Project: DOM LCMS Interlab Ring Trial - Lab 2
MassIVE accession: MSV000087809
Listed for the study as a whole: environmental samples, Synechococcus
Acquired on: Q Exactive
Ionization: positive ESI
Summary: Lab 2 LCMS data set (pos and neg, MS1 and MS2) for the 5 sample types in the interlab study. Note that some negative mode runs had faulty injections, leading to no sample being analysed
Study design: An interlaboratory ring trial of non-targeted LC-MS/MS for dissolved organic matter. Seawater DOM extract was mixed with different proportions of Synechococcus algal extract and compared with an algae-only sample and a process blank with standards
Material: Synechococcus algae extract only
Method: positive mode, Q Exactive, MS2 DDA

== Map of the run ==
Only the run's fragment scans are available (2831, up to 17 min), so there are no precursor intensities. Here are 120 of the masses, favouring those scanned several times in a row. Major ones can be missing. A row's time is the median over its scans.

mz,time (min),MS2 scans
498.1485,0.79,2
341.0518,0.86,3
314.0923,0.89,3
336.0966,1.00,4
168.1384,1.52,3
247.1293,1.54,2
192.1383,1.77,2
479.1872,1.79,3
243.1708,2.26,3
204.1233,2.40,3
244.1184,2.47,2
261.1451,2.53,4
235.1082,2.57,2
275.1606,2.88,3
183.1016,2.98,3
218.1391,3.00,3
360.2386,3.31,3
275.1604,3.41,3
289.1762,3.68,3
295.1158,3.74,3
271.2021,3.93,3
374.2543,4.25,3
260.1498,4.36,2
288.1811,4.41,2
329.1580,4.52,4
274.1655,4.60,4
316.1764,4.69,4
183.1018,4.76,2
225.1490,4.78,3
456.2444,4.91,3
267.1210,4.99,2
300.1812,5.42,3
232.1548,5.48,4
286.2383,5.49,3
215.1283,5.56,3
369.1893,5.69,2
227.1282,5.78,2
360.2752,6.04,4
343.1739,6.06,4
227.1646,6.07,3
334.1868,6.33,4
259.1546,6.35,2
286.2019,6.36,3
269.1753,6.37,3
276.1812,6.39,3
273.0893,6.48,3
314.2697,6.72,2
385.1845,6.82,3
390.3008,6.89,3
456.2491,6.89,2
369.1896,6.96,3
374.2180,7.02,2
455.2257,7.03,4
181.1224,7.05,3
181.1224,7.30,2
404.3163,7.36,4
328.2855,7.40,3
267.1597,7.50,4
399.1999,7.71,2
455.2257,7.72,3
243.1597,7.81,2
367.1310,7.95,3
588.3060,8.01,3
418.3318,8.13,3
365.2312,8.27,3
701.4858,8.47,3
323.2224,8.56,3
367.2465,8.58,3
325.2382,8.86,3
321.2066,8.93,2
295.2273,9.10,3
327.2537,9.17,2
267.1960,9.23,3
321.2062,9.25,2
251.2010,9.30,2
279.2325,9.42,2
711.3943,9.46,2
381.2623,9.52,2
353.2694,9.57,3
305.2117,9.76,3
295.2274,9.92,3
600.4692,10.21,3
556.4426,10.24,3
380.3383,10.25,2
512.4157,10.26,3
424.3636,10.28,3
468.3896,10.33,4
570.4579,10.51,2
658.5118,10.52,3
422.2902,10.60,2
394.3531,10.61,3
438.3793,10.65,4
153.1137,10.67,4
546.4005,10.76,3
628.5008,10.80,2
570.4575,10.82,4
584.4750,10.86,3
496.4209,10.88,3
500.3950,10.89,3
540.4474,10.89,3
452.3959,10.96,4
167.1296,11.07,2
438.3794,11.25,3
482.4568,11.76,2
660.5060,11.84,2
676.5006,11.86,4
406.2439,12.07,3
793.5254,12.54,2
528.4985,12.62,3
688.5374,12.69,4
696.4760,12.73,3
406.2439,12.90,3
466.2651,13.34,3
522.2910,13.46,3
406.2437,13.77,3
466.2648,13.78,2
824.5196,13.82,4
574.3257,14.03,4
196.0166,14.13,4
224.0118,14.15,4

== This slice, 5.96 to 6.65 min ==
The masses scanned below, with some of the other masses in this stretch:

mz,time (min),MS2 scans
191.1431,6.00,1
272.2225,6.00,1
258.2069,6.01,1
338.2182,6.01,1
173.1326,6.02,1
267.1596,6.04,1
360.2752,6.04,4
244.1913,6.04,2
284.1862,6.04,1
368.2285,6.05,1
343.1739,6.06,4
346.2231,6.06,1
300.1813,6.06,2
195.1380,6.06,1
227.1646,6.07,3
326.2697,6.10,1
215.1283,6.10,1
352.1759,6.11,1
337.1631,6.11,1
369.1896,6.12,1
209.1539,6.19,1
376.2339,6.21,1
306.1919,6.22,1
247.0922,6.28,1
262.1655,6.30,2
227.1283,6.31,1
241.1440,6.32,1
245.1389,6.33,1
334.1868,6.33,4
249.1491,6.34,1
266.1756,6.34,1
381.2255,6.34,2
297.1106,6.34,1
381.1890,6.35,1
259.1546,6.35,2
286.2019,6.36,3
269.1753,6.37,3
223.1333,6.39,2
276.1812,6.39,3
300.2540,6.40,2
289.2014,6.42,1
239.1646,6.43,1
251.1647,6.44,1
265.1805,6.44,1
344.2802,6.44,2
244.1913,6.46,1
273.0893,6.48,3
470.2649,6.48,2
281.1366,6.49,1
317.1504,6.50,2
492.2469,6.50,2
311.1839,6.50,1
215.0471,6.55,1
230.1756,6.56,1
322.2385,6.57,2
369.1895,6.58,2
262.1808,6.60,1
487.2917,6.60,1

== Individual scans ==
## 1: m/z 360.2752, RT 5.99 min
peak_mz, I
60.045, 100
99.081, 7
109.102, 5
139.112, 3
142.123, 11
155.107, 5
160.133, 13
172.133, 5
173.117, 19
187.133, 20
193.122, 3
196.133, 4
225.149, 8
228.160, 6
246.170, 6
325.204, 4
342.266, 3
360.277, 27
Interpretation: Peaks explained: 187.133 C10H19O3+, 60.045 C2H6NO+. C19H38NO5+; most likely C19H37NO5 as [M+H]+. No structure assigned.

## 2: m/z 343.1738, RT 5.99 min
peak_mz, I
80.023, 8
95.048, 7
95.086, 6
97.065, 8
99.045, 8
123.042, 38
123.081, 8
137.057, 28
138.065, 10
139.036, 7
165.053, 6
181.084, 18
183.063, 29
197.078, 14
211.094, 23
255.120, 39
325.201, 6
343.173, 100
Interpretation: Best ion formula, uncertain: C15H28NaO7+.

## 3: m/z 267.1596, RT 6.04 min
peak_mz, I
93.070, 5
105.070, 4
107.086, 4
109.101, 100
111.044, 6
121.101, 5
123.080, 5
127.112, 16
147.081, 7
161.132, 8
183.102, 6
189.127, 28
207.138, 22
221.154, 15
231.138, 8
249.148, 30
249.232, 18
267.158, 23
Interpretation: The ion is C15H23O4+.

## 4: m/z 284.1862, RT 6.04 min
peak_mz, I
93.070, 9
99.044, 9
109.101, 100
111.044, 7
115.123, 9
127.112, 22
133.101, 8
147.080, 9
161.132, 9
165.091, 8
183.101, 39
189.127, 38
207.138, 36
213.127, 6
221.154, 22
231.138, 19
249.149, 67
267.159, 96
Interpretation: C15H26NO4+; most likely C15H22O4 as [M+NH4]+. No structure assigned.

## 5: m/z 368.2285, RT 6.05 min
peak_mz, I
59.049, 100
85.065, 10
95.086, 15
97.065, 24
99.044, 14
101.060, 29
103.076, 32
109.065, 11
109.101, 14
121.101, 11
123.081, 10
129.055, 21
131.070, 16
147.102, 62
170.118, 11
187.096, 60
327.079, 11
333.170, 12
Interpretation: By mass alone: 147.102 C7H15O3+, 103.076 C5H11O2+, 101.060 C5H9O2+, 97.065 C6H9O+, 59.049 C3H7O+. Tentative formulas, best first: C16H34NO8+, score 0.81.

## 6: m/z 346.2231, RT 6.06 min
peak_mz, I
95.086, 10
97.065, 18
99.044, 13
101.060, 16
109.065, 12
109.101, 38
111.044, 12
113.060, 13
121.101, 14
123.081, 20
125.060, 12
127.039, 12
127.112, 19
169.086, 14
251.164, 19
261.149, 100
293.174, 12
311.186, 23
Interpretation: Peaks explained: 261.149 C16H21O3+, 109.101 C8H13+. C17H32NO6+; most likely C17H28O6 as [M+NH4]+. No structure assigned.

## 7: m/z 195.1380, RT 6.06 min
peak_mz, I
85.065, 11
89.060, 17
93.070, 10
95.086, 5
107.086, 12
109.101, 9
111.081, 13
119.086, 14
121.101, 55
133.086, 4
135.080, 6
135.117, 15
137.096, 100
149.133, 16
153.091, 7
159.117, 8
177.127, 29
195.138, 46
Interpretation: The ion is C12H19O2+.

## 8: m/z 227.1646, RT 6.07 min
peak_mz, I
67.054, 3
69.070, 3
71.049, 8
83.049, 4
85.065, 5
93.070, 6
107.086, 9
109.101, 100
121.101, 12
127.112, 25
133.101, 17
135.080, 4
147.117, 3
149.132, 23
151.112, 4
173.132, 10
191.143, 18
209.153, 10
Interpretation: Peaks explained: 191.143 C13H19O+, 149.132 C11H17+, 127.112 C8H15O+, 109.101 C8H13+. The ion is C13H23O3+.

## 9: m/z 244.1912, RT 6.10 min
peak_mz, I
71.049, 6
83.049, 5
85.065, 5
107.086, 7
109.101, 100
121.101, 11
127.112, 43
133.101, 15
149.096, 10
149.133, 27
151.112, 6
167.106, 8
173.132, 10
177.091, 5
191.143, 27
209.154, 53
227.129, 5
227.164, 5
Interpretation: C13H26NO3+; most likely C13H22O3 as [M+NH4]+. No structure assigned.

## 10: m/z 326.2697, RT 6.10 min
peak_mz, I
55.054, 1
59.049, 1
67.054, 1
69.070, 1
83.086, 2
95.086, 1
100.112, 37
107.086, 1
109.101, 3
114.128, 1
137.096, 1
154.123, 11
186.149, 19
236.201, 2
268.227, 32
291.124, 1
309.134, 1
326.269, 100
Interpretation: The ion is C19H36NO3+.

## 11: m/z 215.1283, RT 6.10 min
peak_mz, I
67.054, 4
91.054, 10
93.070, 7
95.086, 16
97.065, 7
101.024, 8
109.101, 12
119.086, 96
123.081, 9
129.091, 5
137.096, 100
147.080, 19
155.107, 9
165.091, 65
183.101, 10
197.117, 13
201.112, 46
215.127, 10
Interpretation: Peaks explained: 201.112 C10H17O4+, 165.091 C10H13O2+, 147.080 C10H11O+, 119.086 C9H11+. C11H19O4+; most likely C11H18O4 as [M+H]+. No structure assigned.
Candidates for C11H18O4 [M+H]+, with the chance of each: 3-cyclohexyl-4-methoxy-4-oxobutanoic acid, COC(=O)C(CC(=O)O)C1CCCCC1 (8%); 2-(cyclohexylmethyl)-3-methoxy-3-oxopropanoic acid, COC(=O)C(CC1CCCCC1)C(=O)O (4%); not listed (88%)

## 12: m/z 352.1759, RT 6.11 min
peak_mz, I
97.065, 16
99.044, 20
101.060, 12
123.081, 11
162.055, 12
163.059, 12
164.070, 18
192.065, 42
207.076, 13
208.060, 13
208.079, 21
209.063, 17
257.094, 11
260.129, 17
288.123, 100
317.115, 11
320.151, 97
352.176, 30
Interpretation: Precursor loses CH4O to 320.151. Fragments: 320.151 C17H22NO5+, 288.123 C16H18NO4+, 260.129 C15H18NO3+, 192.065 C10H10NO3+, 164.070 C9H10NO2+, 99.044 C5H7O2+. C18H26NO6+; most likely C18H25NO6 as [M+H]+. No structure assigned.

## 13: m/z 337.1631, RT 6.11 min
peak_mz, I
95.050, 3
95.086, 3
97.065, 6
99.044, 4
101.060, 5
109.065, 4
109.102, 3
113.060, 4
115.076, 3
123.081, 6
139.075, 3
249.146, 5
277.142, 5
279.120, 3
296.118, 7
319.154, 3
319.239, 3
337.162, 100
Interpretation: Precursor loses C2H4O2 to 277.142. Best ion formula, uncertain: C16H26NaO6+. The call may need more than this one scan.

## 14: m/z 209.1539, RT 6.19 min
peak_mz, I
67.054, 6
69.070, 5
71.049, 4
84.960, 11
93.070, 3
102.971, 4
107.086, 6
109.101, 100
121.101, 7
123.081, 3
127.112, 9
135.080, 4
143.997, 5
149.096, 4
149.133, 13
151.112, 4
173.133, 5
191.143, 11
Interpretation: The ion is C13H21O2+.

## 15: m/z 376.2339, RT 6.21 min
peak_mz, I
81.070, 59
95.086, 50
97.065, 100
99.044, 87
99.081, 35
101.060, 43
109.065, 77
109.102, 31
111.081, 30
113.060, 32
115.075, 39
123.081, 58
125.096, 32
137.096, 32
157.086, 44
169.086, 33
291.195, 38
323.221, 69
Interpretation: C18H34NO7+; most likely C18H30O7 as [M+NH4]+. No structure assigned.

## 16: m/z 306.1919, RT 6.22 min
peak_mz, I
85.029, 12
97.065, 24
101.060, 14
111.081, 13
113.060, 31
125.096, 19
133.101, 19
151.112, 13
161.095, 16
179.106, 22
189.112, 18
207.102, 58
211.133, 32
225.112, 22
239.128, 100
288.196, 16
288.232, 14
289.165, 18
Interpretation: Peaks explained: 239.128 C13H19O4+, 211.133 C12H19O3+, 207.102 C12H15O3+. C14H28NO6+; most likely C14H24O6 as [M+NH4]+. No structure assigned.

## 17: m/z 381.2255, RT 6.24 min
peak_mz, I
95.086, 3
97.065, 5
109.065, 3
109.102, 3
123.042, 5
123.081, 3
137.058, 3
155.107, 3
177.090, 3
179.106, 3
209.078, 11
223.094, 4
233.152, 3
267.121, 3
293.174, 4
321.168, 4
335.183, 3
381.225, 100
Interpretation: Precursor loses C2H6O to 335.183. By mass alone: 155.107 C9H15O2+, 109.102 C8H13+, 109.065 C7H9O+, 97.065 C6H9O+, 95.086 C7H11+. Tentative formulas, best first: C19H34NaO6+, score 0.10.

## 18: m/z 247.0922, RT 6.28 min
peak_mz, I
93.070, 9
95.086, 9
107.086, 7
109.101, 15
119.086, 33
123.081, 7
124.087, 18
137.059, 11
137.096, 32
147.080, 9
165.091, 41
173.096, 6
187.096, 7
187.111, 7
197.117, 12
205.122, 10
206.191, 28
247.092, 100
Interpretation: By mass alone: 124.087 C6H10N3+, 119.086 C9H11+, 109.101 C8H13+, 95.086 C7H11+, 93.070 C7H9+.

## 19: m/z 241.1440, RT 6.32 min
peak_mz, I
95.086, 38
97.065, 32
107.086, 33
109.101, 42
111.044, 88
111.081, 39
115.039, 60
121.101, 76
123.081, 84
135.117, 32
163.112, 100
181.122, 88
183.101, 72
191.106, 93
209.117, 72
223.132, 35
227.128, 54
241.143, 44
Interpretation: The ion is C13H21O4+.

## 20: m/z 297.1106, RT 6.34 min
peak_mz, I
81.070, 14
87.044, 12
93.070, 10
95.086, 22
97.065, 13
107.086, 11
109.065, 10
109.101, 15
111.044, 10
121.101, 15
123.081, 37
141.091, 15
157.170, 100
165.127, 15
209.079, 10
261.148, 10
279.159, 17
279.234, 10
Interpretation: C13H22KO5+; most likely C13H22O5 as [M+K]+. No structure assigned. Another ion of the same compound would help confirm this.

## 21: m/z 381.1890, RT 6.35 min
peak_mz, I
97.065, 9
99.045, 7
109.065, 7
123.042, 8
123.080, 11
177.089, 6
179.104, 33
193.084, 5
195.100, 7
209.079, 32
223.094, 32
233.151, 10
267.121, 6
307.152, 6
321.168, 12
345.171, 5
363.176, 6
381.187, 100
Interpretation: Precursor loses C2H4O2 to 321.168. By mass alone: 109.065 C7H9O+, 99.045 C5H7O2+, 97.065 C6H9O+.

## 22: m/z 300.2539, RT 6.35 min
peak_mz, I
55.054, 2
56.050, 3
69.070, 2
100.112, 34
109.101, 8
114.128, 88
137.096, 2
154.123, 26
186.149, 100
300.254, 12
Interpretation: Assigned product ions: 186.149 C10H20NO2+, 114.128 C7H16N+, 100.112 C6H14N+. Best ion formula, uncertain: C17H34NO3+.

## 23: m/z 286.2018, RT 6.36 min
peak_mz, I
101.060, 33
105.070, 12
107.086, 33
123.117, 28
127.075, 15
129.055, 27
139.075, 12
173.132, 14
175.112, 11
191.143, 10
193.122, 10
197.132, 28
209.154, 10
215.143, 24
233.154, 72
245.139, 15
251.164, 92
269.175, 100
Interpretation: The ion is C15H28NO4+.

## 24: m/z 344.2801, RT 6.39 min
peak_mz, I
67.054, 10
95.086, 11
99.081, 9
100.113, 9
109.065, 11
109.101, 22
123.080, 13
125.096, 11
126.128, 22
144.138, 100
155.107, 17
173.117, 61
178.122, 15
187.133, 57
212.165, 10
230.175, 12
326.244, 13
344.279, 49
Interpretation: Best ion formula, uncertain: C19H38NO4+.

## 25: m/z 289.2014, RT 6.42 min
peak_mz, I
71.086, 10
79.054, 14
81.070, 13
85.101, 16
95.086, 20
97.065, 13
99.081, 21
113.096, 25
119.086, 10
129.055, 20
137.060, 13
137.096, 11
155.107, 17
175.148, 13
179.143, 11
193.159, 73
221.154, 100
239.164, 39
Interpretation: Fragment formulas: 221.154 C14H21O2+, 193.159 C13H21O+. C15H29O5+; most likely C15H28O5 as [M+H]+. No structure assigned.

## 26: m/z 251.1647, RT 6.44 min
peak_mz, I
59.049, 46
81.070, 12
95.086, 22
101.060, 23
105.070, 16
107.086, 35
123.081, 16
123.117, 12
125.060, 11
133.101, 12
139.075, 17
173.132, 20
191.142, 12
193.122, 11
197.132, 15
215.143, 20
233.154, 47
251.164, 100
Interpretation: The ion is C15H23O3+.

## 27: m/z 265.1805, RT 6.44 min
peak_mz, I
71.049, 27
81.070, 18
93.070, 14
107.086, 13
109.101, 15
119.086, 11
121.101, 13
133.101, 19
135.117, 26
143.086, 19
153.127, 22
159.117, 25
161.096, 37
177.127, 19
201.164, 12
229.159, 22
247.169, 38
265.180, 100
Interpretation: Fragments: 247.169 C16H23O2+, 161.096 C11H13O+, 135.117 C10H15+, 71.049 C4H7O+. The ion is C16H25O3+.

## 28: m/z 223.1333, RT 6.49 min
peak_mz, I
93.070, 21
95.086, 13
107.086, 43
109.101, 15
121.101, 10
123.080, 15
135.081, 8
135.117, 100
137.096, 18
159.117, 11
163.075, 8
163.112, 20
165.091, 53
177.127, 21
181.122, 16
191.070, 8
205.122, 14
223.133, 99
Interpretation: Appears at about the same time as scan 20, and the two masses fit one molecule, C13H22O5, as [M+K]+ there and [M+H-2H2O]+ here. The ion is then C13H19O3+.

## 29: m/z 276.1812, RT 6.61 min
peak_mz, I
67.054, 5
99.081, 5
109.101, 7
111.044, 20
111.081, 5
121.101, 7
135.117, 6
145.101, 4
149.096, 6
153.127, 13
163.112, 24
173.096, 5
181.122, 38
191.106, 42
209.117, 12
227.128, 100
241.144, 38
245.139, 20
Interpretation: This mass peaks at the same time as that of scan 20, and the two masses fit one molecule, C13H22O5, as [M+K]+ there and [M+NH4]+ here. The ion is then C13H26NO5+.

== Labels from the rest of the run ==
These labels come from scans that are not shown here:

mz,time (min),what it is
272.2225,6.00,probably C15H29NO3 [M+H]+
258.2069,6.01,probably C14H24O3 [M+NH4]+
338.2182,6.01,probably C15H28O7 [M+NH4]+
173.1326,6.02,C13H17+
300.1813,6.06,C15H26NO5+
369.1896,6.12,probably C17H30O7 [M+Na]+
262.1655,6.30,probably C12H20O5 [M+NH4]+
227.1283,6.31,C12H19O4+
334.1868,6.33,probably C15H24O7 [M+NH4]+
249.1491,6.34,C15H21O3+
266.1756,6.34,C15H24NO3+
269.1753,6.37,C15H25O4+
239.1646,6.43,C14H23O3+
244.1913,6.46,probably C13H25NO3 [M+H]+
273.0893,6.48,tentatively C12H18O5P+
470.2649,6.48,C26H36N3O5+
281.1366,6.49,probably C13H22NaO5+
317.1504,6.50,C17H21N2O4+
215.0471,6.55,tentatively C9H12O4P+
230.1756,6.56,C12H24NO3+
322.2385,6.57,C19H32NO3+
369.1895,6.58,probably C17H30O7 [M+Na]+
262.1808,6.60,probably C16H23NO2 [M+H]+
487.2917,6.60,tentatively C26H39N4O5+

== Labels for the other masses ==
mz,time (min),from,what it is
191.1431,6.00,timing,probably [M+H-2H2O]+ of the molecule that gives 244.1913 (C13H22O3)
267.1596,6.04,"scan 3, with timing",probably [M+H]+ of the molecule that gives 284.1862 (C15H22O4)
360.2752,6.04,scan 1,probably C19H37NO5 [M+H]+
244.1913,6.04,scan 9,probably C13H22O3 [M+NH4]+
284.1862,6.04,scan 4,probably C15H22O4 [M+NH4]+
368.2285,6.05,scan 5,unknown
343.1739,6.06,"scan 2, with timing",probably [M+Na]+ of the molecule that gives 338.2182 (C15H28O7)
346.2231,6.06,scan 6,probably C17H28O6 [M+NH4]+
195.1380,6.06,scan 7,C12H19O2+
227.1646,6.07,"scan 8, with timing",probably [M+H]+ of the molecule that gives 244.1913 (C13H22O3)
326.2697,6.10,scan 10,C19H36NO3+
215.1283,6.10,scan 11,probably C11H18O4 [M+H]+
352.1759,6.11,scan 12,probably C18H25NO6 [M+H]+
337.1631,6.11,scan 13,tentatively C16H26NaO6+
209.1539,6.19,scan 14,C13H21O2+
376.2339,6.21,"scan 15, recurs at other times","probably C18H30O7 [M+NH4]+ (perhaps background, or a peak's tail)"
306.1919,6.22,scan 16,probably C14H24O6 [M+NH4]+
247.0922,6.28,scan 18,unknown
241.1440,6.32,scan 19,C13H21O4+
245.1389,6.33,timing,probably [M+H]+ of the molecule that gives 262.1655 (C12H20O5)
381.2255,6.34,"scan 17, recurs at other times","unknown (perhaps background, or a peak's tail)"
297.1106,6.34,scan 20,probably C13H22O5 [M+K]+
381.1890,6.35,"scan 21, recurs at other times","unknown (perhaps background, or a peak's tail)"
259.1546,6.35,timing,probably [M+H]+ of the molecule that gives 297.1106 (C13H22O5)
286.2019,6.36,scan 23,C15H28NO4+
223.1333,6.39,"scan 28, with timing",probably [M+H-2H2O]+ of the molecule that gives 297.1106 (C13H22O5)
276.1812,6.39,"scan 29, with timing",probably [M+NH4]+ of the molecule that gives 297.1106 (C13H22O5)
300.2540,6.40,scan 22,tentatively C17H34NO3+
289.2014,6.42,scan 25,probably C15H28O5 [M+H]+
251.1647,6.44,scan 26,C15H23O3+
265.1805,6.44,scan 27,C16H25O3+
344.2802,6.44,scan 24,tentatively C19H38NO4+
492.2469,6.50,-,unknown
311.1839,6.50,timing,probably [M+Na]+ of the molecule that gives 289.2014 (C15H28O5)

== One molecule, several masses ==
- At 6.01 min, 2 masses probably come from one molecule, C15H28O7: 338.2182 [M+NH4]+ and 343.1739 [M+Na]+.
- At 6.04 min, 3 masses probably come from one molecule, C13H22O3: 244.1913 [M+NH4]+, 227.1646 [M+H]+ and 191.1431 [M+H-2H2O]+.
- At 6.04 min, 2 masses probably come from one molecule, C15H22O4: 284.1862 [M+NH4]+ and 267.1596 [M+H]+.
- At 6.30 min, 2 masses probably come from one molecule, C12H20O5: 262.1655 [M+NH4]+ and 245.1389 [M+H]+.
- At 6.34 min, 4 masses probably come from one molecule, C13H22O5: 297.1106 [M+K]+, 259.1546 [M+H]+, 276.1812 [M+NH4]+ and 223.1333 [M+H-2H2O]+.
- At 6.42 min, 2 masses probably come from one molecule, C15H28O5: 289.2014 [M+H]+ and 311.1839 [M+Na]+.